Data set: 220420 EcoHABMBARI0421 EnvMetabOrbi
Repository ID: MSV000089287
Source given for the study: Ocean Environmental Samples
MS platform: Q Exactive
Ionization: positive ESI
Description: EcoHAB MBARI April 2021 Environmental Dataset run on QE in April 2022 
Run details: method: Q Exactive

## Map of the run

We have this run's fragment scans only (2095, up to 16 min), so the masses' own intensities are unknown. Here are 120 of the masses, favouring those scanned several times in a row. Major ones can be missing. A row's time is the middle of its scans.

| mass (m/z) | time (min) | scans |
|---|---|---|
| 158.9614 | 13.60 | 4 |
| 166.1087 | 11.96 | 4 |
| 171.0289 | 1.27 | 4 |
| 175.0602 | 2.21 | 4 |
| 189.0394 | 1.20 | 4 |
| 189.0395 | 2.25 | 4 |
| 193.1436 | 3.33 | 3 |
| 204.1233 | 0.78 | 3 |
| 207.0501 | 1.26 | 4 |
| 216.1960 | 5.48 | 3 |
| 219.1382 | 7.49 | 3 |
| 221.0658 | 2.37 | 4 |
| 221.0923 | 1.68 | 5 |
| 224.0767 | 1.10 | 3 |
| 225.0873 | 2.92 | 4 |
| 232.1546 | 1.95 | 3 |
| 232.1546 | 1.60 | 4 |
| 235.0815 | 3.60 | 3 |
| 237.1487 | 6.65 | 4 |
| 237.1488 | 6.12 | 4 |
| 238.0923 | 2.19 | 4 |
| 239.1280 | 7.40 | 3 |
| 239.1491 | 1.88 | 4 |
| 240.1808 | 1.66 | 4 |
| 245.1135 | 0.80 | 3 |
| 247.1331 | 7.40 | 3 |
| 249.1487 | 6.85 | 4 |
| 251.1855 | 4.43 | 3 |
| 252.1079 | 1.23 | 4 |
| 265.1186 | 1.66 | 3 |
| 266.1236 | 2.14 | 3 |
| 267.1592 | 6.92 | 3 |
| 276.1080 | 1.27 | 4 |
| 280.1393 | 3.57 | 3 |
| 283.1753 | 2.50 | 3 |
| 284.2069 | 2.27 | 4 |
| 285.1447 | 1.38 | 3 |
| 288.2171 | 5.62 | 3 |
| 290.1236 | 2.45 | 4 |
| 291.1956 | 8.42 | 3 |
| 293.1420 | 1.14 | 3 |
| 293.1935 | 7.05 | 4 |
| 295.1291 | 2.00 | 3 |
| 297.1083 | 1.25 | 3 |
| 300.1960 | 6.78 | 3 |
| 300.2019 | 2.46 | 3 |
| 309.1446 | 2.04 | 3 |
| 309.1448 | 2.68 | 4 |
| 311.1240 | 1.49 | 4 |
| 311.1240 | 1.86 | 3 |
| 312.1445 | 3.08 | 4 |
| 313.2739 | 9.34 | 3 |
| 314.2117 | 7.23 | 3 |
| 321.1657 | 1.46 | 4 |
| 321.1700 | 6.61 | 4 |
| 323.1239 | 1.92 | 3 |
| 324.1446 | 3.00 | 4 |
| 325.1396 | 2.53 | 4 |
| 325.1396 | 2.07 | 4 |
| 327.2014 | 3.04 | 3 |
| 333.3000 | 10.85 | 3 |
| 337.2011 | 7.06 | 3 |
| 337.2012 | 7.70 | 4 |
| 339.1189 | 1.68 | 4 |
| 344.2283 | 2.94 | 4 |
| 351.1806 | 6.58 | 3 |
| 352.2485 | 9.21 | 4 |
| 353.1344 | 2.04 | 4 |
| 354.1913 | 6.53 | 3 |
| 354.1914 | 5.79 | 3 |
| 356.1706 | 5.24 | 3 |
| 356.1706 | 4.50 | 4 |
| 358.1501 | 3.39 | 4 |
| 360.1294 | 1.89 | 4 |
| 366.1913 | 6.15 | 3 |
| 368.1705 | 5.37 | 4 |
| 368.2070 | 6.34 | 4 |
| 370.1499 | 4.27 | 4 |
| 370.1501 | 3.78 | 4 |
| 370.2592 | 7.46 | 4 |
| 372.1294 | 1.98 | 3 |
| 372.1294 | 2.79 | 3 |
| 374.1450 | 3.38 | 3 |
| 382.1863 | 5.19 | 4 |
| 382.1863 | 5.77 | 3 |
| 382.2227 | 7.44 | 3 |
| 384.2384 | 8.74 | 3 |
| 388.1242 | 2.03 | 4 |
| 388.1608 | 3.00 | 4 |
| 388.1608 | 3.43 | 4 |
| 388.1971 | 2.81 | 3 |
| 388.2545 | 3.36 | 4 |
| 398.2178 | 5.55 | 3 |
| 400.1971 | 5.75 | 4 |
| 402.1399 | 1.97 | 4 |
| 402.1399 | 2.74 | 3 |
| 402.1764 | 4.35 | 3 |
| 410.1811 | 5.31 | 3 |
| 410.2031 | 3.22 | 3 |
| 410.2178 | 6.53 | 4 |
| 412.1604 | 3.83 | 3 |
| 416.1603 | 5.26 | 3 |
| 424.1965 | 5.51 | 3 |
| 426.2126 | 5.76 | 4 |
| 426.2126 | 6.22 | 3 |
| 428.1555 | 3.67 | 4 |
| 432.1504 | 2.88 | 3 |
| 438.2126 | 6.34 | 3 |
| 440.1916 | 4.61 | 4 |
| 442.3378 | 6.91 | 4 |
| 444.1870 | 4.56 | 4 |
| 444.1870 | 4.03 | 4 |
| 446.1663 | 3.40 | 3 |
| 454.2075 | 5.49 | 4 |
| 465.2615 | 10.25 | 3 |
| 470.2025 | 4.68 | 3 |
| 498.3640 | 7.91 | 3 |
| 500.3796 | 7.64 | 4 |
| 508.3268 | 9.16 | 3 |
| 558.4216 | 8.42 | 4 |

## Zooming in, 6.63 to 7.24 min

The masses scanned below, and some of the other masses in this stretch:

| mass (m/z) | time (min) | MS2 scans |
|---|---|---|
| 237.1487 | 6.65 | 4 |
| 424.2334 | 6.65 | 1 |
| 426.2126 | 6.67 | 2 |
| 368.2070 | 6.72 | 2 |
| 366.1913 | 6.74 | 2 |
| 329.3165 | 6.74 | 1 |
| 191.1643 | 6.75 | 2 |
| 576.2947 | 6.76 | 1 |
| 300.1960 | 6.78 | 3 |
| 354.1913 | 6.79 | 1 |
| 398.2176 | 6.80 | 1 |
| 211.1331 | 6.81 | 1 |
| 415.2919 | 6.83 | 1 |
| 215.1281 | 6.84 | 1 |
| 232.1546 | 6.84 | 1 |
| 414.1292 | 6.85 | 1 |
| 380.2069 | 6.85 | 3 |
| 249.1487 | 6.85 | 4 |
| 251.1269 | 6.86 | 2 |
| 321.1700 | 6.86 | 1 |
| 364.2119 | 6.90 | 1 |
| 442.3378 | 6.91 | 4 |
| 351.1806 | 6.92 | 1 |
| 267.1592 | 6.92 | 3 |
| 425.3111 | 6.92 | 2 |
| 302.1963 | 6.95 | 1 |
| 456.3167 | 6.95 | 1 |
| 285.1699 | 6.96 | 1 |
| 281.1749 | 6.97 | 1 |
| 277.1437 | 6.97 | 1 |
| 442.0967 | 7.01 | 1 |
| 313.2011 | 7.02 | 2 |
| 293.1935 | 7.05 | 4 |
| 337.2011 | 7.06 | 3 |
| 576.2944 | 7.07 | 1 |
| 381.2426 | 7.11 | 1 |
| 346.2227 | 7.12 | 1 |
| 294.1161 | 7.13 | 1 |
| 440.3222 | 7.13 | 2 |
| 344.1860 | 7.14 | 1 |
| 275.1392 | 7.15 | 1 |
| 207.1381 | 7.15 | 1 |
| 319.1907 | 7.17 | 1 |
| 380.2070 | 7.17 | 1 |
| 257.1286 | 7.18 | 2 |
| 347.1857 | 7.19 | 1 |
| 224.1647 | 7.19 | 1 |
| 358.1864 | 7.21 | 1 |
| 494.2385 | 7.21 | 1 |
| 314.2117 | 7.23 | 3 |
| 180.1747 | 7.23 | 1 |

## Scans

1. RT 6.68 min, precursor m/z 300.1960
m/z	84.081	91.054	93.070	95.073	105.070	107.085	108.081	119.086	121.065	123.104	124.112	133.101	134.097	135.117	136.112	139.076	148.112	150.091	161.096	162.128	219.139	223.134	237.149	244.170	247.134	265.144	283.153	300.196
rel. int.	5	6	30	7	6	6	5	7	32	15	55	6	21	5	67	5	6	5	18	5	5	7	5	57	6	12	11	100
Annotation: The ion is C19H26NO2+. A better scan would help confirm this. (p = 0.91).
Assigned peaks:
  84.081: C5H10N+
  91.054: C7H7+
  93.070: C7H9+
  105.070: C8H9+ loss of C11H17NO2
  107.085: C8H11+ loss of C11H15NO2
  108.081: C7H10N+ loss of C12H16O2
  119.086: C9H11+ loss of C10H15NO2
  121.065: C8H9O+ loss of C11H17NO
  124.112: C8H14N+ loss of C11H12O2
  133.101: C10H13+ loss of C9H13NO2
  134.097: C9H12N+ loss of C10H14O2
  135.117: C10H15+ loss of C9H11NO2
  136.112: C9H14N+ loss of C10H12O2
  139.076: C8H11O2+ loss of C11H15N
  148.112: C10H14N+ loss of C9H12O2
  150.091: C9H12NO+ loss of C10H14O
  161.096: C11H13O+ loss of C8H13NO
  162.128: C11H16N+ loss of C8H10O2
  219.139: C14H19O2+ loss of C5H7N
  244.170: C16H22NO+ loss of C3H4O
  300.196: precursor

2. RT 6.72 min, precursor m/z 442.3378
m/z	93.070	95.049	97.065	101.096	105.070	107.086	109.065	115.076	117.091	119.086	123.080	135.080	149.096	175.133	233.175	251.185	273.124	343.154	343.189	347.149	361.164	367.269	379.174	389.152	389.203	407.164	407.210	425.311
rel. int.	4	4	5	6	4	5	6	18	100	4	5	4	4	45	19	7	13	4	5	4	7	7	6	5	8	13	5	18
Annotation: Likely PPG (7), CC(O)COC(C)COC(C)COC(C)COC(C)COC(C)COC(C)CO (C21H44O8, [M+NH4]+). (p = 0.70). Class: Organooxygen compounds.
Assigned peaks:
  95.049: C6H7O+
  97.065: C6H9O+
  101.096: C6H13O+
  107.086: C8H11+
  109.065: C7H9O+
  115.076: C6H11O2+
  117.091: C6H13O2+
  119.086: C9H11+
  123.080: C8H11O+
  135.080: C9H11O+
  175.133: C9H19O3+
  233.175: C12H25O4+
  251.185: C12H27O5+ loss of C9H21NO3
  367.269: C18H39O7+ loss of C3H9NO
  425.311: C21H45O8+ loss of NH3
Structure candidates for C21H44O8 [M+NH4]+, most likely first:
  PPG (7), CC(O)COC(C)COC(C)COC(C)COC(C)COC(C)COC(C)CO (70%)
  CC(O)COCC(C)OCC(C)OCC(C)OCC(C)OCC(C)OCC(C)O (4%)
  something else (26%)

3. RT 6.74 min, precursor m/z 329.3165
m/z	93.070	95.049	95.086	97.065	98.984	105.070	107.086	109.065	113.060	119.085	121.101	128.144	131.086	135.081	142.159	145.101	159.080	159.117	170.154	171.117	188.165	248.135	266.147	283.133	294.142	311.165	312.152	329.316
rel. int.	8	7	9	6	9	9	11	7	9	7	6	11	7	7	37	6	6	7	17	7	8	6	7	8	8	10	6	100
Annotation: C19H41N2O2+; most likely C19H40N2O2 as [M+H]+. No structure assigned. A better scan would help confirm this. (p = 0.91).
Assigned peaks:
  93.070: C7H9+
  95.049: C6H7O+
  95.086: C7H11+
  97.065: C6H9O+
  105.070: C8H9+
  107.086: C8H11+
  109.065: C7H9O+
  113.060: C6H9O2+
  119.085: C9H11+
  121.101: C9H13+
  128.144: C8H18N+
  131.086: C10H11+
  135.081: C9H11O+
  142.159: C9H20N+ loss of C10H21NO2
  145.101: C11H13+
  159.117: C12H15+
  170.154: C10H20NO+ loss of C9H21NO
  188.165: C10H22NO2+ loss of C9H19N
  329.316: precursor

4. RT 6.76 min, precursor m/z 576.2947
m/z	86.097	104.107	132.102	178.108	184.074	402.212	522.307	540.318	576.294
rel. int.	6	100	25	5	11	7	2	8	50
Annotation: Low-mass fragments fit 132.102 C6H14NO2+, 104.107 C5H14NO+, 86.097 C5H12N+. Commonly read as 104.107 (choline), though other structures fit.

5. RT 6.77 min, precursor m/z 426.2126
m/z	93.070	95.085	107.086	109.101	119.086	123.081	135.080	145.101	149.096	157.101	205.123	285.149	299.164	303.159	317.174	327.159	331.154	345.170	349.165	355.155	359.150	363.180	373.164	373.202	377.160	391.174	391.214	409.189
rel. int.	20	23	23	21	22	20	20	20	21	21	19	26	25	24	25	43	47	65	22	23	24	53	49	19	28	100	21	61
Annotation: C21H32NO8+; most likely C21H28O8 as [M+NH4]+. No structure assigned. (p = 0.93).
Assigned peaks:
  93.070: C7H9+
  95.085: C7H11+
  107.086: C8H11+
  109.101: C8H13+
  119.086: C9H11+
  123.081: C8H11O+
  135.080: C9H11O+
  145.101: C11H13+
  149.096: C10H13O+
  157.101: C12H13+
  205.123: C13H17O2+
  285.149: C18H21O3+
  299.164: C19H23O3+
  303.159: C18H23O4+ loss of C3H9NO4
  317.174: C19H25O4+ loss of C2H7NO4
  327.159: C20H23O4+
  331.154: C19H23O5+
  345.170: C20H25O5+
  349.165: C19H25O6+ loss of C2H7NO2
  355.155: C21H23O5+
  359.150: C20H23O6+
  363.180: C20H27O6+ loss of CH5NO2
  373.164: C21H25O6+ loss of 2 H2O + NH3
  377.160: C20H25O7+

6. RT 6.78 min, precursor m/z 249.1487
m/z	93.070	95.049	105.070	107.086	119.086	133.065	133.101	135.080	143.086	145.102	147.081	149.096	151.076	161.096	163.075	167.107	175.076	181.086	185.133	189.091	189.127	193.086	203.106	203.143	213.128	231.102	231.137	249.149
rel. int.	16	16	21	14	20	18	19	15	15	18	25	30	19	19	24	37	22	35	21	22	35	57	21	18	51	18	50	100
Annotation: C15H21O3+; most likely C15H20O3 as [M+H]+. No structure assigned. (p = 0.86).
Assigned peaks:
  93.070: C7H9+ loss of C8H12O3
  95.049: C6H7O+ loss of C9H14O2
  105.070: C8H9+ loss of C7H12O3
  107.086: C8H11+ loss of C7H10O3
  119.086: C9H11+ loss of C6H10O3
  133.065: C9H9O+ loss of C6H12O2
  133.101: C10H13+ loss of C5H8O3
  135.080: C9H11O+ loss of C6H10O2
  143.086: C11H11+ loss of C4H10O3
  145.102: C11H13+ loss of C4H8O3
  147.081: C10H11O+ loss of C5H10O2
  149.096: C10H13O+ loss of C5H8O2
  151.076: C9H11O2+ loss of C6H10O
  161.096: C11H13O+ loss of C4H8O2
  163.075: C10H11O2+ loss of C5H10O
  167.107: C10H15O2+ loss of C5H6O
  175.076: C11H11O2+ loss of C4H10O
  181.086: C10H13O3+ loss of C5H8
  185.133: C14H17+ loss of CH2O2 + H2O
  189.091: C12H13O2+ loss of C3H8O
  189.127: C13H17O+ loss of C2H4O2
  193.086: C11H13O3+ loss of C4H8
  203.106: C13H15O2+ loss of C2H6O
  203.143: C14H19O+ loss of CH2O2
  213.128: C15H17O+ loss of 2 H2O
  249.149: precursor

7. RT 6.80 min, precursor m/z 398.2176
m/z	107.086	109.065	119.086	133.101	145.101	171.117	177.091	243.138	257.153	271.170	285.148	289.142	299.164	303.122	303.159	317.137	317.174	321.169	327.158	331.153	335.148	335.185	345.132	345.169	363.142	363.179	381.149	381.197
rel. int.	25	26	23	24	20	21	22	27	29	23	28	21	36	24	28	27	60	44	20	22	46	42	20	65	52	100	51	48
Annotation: C20H32NO7+; most likely C20H28O7 as [M+NH4]+. No structure assigned.

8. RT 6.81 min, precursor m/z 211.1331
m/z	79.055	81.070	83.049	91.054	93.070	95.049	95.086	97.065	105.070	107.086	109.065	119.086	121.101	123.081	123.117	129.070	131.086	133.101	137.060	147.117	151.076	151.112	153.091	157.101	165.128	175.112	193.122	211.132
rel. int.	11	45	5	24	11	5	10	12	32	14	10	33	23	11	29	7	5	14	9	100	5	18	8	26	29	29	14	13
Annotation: A weak lead: FA 12:2;O2, C12H20O4, [M+H-H2O]+. (p = 0.52).
Assigned peaks:
  79.055: C6H7+ loss of C6H12O3
  81.070: C6H9+ loss of C6H10O3
  83.049: C5H7O+ loss of C7H12O2
  91.054: C7H7+ loss of C5H12O3
  93.070: C7H9+ loss of C5H10O3
  95.049: C6H7O+ loss of C6H12O2
  95.086: C7H11+ loss of C5H8O3
  97.065: C6H9O+ loss of C6H10O2
  105.070: C8H9+ loss of C4H10O3
  107.086: C8H11+ loss of C4H8O3
  109.065: C7H9O+ loss of C5H10O2
  119.086: C9H11+ loss of C3H8O3
  121.101: C9H13+ loss of C3H6O3
  123.081: C8H11O+ loss of C4H8O2
  123.117: C9H15+ loss of C3H4O3
  129.070: C10H9+
  131.086: C10H11+
  133.101: C10H13+ loss of C2H6O3
  137.060: C8H9O2+ loss of C4H10O
  147.117: C11H15+ loss of CH2O2 + H2O
  151.076: C9H11O2+ loss of C3H8O
  151.112: C10H15O+ loss of C2H4O2
  153.091: C9H13O2+ loss of C3H6O
  157.101: C12H13+ loss of 3 H2O
  165.128: C11H17O+ loss of CH2O2
  175.112: C12H15O+ loss of 2 H2O
  193.122: C12H17O2+ loss of H2O
  211.132: precursor

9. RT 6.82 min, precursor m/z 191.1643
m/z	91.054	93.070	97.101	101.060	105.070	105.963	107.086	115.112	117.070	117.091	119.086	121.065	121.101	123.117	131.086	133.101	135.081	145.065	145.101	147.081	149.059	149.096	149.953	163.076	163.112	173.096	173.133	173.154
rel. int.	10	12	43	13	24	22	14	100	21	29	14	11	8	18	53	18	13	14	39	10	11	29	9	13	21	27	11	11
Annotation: C10H23O3+; most likely C10H22O3 as [M+H]+. No structure assigned.

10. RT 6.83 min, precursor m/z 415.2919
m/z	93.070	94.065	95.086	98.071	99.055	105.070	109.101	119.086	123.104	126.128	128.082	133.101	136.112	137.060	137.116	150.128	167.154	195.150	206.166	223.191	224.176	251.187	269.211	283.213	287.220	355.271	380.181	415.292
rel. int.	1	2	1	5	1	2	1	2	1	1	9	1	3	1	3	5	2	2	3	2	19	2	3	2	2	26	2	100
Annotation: Neutral losses: C2H4O2 to 355.271. Low-mass fragments fit 167.154 C10H19N2+, 150.128 C10H16N+, 136.112 C9H14N+, 133.101 C10H13+, 128.082 C5H10N3O+, 119.086 C9H11+, 105.070 C8H9+, 98.071 C4H8N3+, 95.086 C7H11+, 94.065 C6H8N+. Tentative formulas, best first: C20H39N4O5+ 0.45.

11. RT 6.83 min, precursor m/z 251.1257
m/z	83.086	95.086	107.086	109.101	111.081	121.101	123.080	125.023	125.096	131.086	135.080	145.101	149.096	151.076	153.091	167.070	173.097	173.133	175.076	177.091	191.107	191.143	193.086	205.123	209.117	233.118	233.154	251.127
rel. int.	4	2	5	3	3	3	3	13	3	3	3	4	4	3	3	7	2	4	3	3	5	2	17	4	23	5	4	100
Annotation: C12H20NaO4+; most likely C12H20O4 as [M+Na]+. No structure assigned. This ion alone may not settle the call. (p = 0.82).
Assigned peaks:
  83.086: C6H11+ loss of C6H9NaO4
  95.086: C7H11+ loss of C5H9NaO4
  107.086: C8H11+ loss of C4H9NaO4
  109.101: C8H13+ loss of C4H7NaO4
  111.081: C7H11O+ loss of C5H9NaO3
  121.101: C9H13+ loss of C3H7NaO4
  123.080: C8H11O+ loss of C4H9NaO3
  125.023: C6H5O3+
  125.096: C8H13O+ loss of C4H7NaO3
  131.086: C10H11+
  135.080: C9H11O+
  145.101: C11H13+
  149.096: C10H13O+
  151.076: C9H11O2+
  153.091: C9H13O2+ loss of C3H7NaO2
  167.070: C9H11O3+
  173.097: C12H13O+
  177.091: C11H13O2+
  191.107: C12H15O2+
  209.117: C12H17O3+
  251.127: precursor

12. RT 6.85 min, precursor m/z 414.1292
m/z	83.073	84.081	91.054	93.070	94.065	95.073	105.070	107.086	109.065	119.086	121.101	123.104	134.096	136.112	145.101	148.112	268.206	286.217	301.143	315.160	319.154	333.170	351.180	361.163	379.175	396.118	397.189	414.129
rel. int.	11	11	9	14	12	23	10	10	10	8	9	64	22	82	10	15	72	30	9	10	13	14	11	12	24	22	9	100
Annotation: Low-mass fragments fit 148.112 C10H14N+, 145.101 C11H13+, 136.112 C9H14N+, 134.096 C9H12N+, 121.101 C9H13+, 119.086 C9H11+, 109.065 C7H9O+, 107.086 C8H11+, 105.070 C8H9+, 94.065 C6H8N+, 93.070 C7H9+, 91.054 C7H7+, 84.081 C5H10N+.

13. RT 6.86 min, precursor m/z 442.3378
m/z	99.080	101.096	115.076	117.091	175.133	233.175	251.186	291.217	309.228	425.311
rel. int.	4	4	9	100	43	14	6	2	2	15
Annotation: Likely PPG (7), CC(O)COC(C)COC(C)COC(C)COC(C)COC(C)COC(C)CO (C21H44O8, [M+NH4]+). (p = 0.76). Class: Organooxygen compounds.
Assigned peaks:
  115.076: C6H11O2+
  117.091: C6H13O2+
  175.133: C9H19O3+
  233.175: C12H25O4+
  251.186: C12H27O5+ loss of C9H21NO3
  425.311: C21H45O8+ loss of NH3
Structure candidates for C21H44O8 [M+NH4]+, most likely first:
  PPG (7), CC(O)COC(C)COC(C)COC(C)COC(C)COC(C)COC(C)CO (76%)
  CC(O)COCC(C)OCC(C)OCC(C)OCC(C)OCC(C)OCC(C)O (4%)
  something else (20%)

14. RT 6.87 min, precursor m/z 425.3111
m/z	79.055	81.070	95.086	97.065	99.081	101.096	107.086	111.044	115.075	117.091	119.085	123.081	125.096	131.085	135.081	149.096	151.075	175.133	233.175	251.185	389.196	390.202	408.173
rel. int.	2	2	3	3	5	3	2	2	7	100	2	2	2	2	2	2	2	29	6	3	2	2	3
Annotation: Comes out with scan 2, and the two masses fit one molecule, C21H44O8, as [M+NH4]+ there and [M+H]+ here. Tentatively PPG (7), CC(O)COC(C)COC(C)COC(C)COC(C)COC(C)COC(C)CO (C21H44O8, [M+H]+). (p = 0.66). Class: Organooxygen compounds.
Assigned peaks:
  99.081: C6H11O+
  115.075: C6H11O2+
  117.091: C6H13O2+
  175.133: C9H19O3+
  233.175: C12H25O4+ loss of C9H20O4
Structure candidates for C21H44O8 [M+H]+, most likely first:
  PPG (7), CC(O)COC(C)COC(C)COC(C)COC(C)COC(C)COC(C)CO (66%)
  CC(O)COCC(C)OCC(C)OCC(C)OCC(C)OCC(C)OCC(C)O (7%)
  OCCCOCCCOCCCOCCCOCCCOCCCOCCCO (6%)
  something else (21%)

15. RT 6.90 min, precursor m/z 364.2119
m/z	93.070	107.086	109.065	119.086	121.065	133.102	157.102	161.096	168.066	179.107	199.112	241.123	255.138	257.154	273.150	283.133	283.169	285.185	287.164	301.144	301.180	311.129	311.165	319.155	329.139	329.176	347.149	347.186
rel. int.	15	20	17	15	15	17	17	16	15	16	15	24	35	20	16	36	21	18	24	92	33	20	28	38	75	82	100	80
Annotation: Neutral losses: NH3 to 347.186, H2O + NH3 to 329.176, C2H7N to 319.155. Low-mass fragments fit 168.066 C8H10NO3+, 157.102 C12H13+, 133.102 C10H13+, 121.065 C8H9O+, 119.086 C9H11+, 109.065 C7H9O+, 107.086 C8H11+, 93.070 C7H9+.

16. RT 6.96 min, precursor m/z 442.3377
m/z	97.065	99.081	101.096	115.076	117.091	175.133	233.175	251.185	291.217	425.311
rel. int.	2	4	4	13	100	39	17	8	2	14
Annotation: Likely PPG (7), CC(O)COC(C)COC(C)COC(C)COC(C)COC(C)COC(C)CO (C21H44O8, [M+NH4]+). (p = 0.76). Class: Organooxygen compounds.
Assigned peaks:
  99.081: C6H11O+
  101.096: C6H13O+
  115.076: C6H11O2+
  117.091: C6H13O2+
  175.133: C9H19O3+
  233.175: C12H25O4+
  251.185: C12H27O5+ loss of C9H21NO3
  425.311: C21H45O8+ loss of NH3
Structure candidates for C21H44O8 [M+NH4]+, most likely first:
  PPG (7), CC(O)COC(C)COC(C)COC(C)COC(C)COC(C)COC(C)CO (76%)
  CC(O)COCC(C)OCC(C)OCC(C)OCC(C)OCC(C)OCC(C)O (4%)
  something else (20%)

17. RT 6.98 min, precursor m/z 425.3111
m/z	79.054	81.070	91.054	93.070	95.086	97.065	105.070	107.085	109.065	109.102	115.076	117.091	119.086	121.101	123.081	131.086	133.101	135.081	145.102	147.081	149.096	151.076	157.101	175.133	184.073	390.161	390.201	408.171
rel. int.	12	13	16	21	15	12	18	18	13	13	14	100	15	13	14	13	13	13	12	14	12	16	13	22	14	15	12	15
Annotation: This mass peaks at the same time as that of scan 2, and the two masses fit one molecule, C21H44O8, as [M+NH4]+ there and [M+H]+ here. [M+H]+ of C21H44O8; probably PPG (7), CC(O)COC(C)COC(C)COC(C)COC(C)COC(C)COC(C)CO or a near isomer. (p = 0.75). Class: Organooxygen compounds.
Assigned peaks:
  79.054: C6H7+
  81.070: C6H9+
  91.054: C7H7+
  93.070: C7H9+
  95.086: C7H11+
  97.065: C6H9O+
  105.070: C8H9+
  107.085: C8H11+
  109.065: C7H9O+
  109.102: C8H13+
  115.076: C6H11O2+
  117.091: C6H13O2+
  119.086: C9H11+
  121.101: C9H13+
  123.081: C8H11O+
  131.086: C10H11+
  133.101: C10H13+
  135.081: C9H11O+
  145.102: C11H13+
  147.081: C10H11O+
  149.096: C10H13O+
  151.076: C9H11O2+
  157.101: C12H13+
  175.133: C9H19O3+
Structure candidates for C21H44O8 [M+H]+, most likely first:
  PPG (7), CC(O)COC(C)COC(C)COC(C)COC(C)COC(C)COC(C)CO (27%)
  CC(O)COCC(C)OCC(C)OCC(C)OCC(C)OCC(C)OCC(C)O (5%)
  OCCCOCCCOCCCOCCCOCCCOCCCOCCCO (4%)
  something else (64%)

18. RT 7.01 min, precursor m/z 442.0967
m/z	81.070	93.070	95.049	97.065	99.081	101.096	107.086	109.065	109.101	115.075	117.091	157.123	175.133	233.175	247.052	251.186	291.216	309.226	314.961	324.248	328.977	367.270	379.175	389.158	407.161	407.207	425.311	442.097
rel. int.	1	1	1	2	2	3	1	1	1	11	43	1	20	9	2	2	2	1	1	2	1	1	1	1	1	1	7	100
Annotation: Low-mass fragments fit 117.091 C6H13O2+, 115.075 C6H11O2+, 101.096 C6H13O+, 99.081 C6H11O+.

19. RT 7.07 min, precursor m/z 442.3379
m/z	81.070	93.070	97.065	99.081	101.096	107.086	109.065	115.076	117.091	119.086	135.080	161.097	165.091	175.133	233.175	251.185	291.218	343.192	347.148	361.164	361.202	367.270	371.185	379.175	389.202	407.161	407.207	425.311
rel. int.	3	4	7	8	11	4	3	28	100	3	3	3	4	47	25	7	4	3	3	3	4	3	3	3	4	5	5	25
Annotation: Likely PPG (7), CC(O)COC(C)COC(C)COC(C)COC(C)COC(C)COC(C)CO (C21H44O8, [M+NH4]+). (p = 0.73). Class: Organooxygen compounds.
Assigned peaks:
  97.065: C6H9O+
  99.081: C6H11O+
  101.096: C6H13O+
  115.076: C6H11O2+
  117.091: C6H13O2+
  175.133: C9H19O3+
  233.175: C12H25O4+
  251.185: C12H27O5+ loss of C9H21NO3
  425.311: C21H45O8+ loss of NH3
Structure candidates for C21H44O8 [M+NH4]+, most likely first:
  PPG (7), CC(O)COC(C)COC(C)COC(C)COC(C)COC(C)COC(C)CO (73%)
  CC(O)COCC(C)OCC(C)OCC(C)OCC(C)OCC(C)OCC(C)O (4%)
  something else (23%)

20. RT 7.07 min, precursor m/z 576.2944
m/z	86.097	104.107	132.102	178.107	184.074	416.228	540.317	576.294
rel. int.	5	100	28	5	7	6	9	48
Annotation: Low-mass fragments fit 132.102 C6H14NO2+, 104.107 C5H14NO+, 86.097 C5H12N+. Commonly read as 104.107 (choline), though other structures fit.

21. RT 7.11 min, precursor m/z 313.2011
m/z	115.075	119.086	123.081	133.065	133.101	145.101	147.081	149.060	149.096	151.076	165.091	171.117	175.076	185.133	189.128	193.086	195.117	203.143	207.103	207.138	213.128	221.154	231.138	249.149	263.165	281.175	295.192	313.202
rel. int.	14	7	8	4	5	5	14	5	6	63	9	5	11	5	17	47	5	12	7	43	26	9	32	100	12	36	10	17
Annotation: C17H29O5+; most likely C17H28O5 as [M+H]+. No structure assigned. (p = 0.83).
Assigned peaks:
  115.075: C6H11O2+ loss of C11H18O3
  119.086: C9H11+ loss of C8H18O5
  123.081: C8H11O+ loss of C9H18O4
  133.065: C9H9O+
  133.101: C10H13+ loss of C7H16O5
  145.101: C11H13+
  147.081: C10H11O+
  149.060: C9H9O2+
  149.096: C10H13O+ loss of C7H16O4
  151.076: C9H11O2+ loss of C8H18O3
  165.091: C10H13O2+ loss of C7H16O3
  171.117: C13H15+
  185.133: C14H17+
  195.117: C15H15+
  203.143: C14H19O+
  207.138: C13H19O2+ loss of C4H10O3
  213.128: C15H17O+
  221.154: C14H21O2+ loss of C3H8O3
  231.138: C15H19O2+
  249.149: C15H21O3+
  263.165: C16H23O3+
  281.175: C16H25O4+ loss of CH4O
  313.202: precursor
Structure candidates for C17H28O5 [M+H]+, most likely first:
  Arteether, CCOC1OC2OC3(C)CCC4C(C)CCC(C1C)C24OO3 (11%)
  methyl 9-(2-methoxy-3,4-dimethyl-5-oxofuran-2-yl)nonanoate, COC(=O)CCCCCCCCC1(OC)OC(=O)C(C)=C1C (10%)
  something else (79%)

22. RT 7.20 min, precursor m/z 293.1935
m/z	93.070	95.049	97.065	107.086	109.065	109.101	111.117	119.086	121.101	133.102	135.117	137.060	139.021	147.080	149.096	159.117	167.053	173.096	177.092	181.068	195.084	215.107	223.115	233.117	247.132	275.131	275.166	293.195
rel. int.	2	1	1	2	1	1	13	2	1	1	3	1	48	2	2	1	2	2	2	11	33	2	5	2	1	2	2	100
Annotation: The ion is C18H29OS+. A better scan would help confirm this. (p = 0.97).
Assigned peaks:
  93.070: C7H9+
  107.086: C8H11+ loss of C10H18OS
  111.117: C8H15+ loss of C10H14OS
  135.117: C10H15+ loss of C8H14OS
  139.021: C7H7OS+ loss of C11H22
  149.096: C10H13O+ loss of C8H16S
  167.053: C9H11OS+ loss of C9H18
  181.068: C10H13OS+ loss of C8H16
  195.084: C11H15OS+ loss of C7H14
  223.115: C13H19OS+ loss of C5H10
  293.195: precursor

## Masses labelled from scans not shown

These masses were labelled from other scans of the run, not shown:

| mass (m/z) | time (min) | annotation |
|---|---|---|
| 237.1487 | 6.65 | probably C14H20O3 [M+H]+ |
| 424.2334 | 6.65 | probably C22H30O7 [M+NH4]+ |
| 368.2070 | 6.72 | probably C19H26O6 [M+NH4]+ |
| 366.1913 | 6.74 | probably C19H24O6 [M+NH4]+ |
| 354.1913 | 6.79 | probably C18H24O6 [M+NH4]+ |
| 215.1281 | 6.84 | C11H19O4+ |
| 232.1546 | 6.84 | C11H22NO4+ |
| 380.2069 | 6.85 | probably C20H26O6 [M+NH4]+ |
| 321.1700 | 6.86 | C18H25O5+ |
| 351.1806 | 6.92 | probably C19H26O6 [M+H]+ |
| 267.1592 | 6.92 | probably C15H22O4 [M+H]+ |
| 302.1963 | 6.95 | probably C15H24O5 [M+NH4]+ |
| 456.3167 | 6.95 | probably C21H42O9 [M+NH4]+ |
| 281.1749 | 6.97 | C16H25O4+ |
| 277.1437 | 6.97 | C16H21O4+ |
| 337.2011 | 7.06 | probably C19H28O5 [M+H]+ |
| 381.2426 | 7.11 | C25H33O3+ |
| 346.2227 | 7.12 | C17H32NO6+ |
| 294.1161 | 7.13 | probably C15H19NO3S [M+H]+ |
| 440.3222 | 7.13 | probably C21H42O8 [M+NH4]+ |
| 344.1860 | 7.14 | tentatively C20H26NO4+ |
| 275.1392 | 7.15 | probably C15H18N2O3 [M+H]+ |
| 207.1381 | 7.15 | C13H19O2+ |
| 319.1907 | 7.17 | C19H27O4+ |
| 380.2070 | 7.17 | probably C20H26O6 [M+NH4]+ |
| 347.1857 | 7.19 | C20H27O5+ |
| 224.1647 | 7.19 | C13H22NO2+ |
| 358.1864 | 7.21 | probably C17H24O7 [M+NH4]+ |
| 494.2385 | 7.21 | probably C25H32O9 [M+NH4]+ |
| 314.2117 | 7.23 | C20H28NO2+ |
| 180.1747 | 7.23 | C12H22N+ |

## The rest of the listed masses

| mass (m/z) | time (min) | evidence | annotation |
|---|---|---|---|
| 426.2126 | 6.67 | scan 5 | probably C21H28O8 [M+NH4]+ |
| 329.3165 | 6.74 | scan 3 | probably C19H40N2O2 [M+H]+ |
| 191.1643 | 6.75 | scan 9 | probably C10H22O3 [M+H]+ |
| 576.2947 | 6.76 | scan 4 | unknown |
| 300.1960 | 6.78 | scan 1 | probably C19H26NO2+ |
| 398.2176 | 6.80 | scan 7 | probably C20H28O7 [M+NH4]+ |
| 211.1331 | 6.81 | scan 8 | tentatively FA 12:2;O2, C12H20O4 [M+H-H2O]+ |
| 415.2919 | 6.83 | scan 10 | unknown |
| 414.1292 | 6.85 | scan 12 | unknown |
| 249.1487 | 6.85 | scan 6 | probably C15H20O3 [M+H]+ |
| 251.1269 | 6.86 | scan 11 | probably C12H20O4 [M+Na]+ |
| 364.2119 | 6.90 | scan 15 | unknown |
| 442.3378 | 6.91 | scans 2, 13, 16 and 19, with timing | probably [M+NH4]+ of the molecule that gives 425.3111 (likely PPG (7) or an isomer), usually a lab contaminant |
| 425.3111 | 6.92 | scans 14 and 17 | likely PPG (7) or an isomer, C21H44O8 [M+H]+, usually a lab contaminant |
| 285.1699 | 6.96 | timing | probably [M+H]+ of the molecule that gives 302.1963 (C15H24O5) |
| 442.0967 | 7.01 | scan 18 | unknown |
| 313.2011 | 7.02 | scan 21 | probably C17H28O5 [M+H]+ |
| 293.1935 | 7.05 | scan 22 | probably C18H29OS+ |
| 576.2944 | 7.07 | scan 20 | unknown |
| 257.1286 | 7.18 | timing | probably [M+H-H2O]+ of the molecule that gives 275.1392 (C15H18N2O3) |

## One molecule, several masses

- At 6.92 min, 2 masses probably come from one molecule, likely PPG (7) or an isomer (C21H44O8), usually a lab contaminant: 425.3111 [M+H]+ and 442.3378 [M+NH4]+.
- At 6.95 min, 2 masses probably come from one molecule, C15H24O5: 302.1963 [M+NH4]+ and 285.1699 [M+H]+.
- At 7.15 min, 2 masses probably come from one molecule, C15H18N2O3: 275.1392 [M+H]+ and 257.1286 [M+H-H2O]+.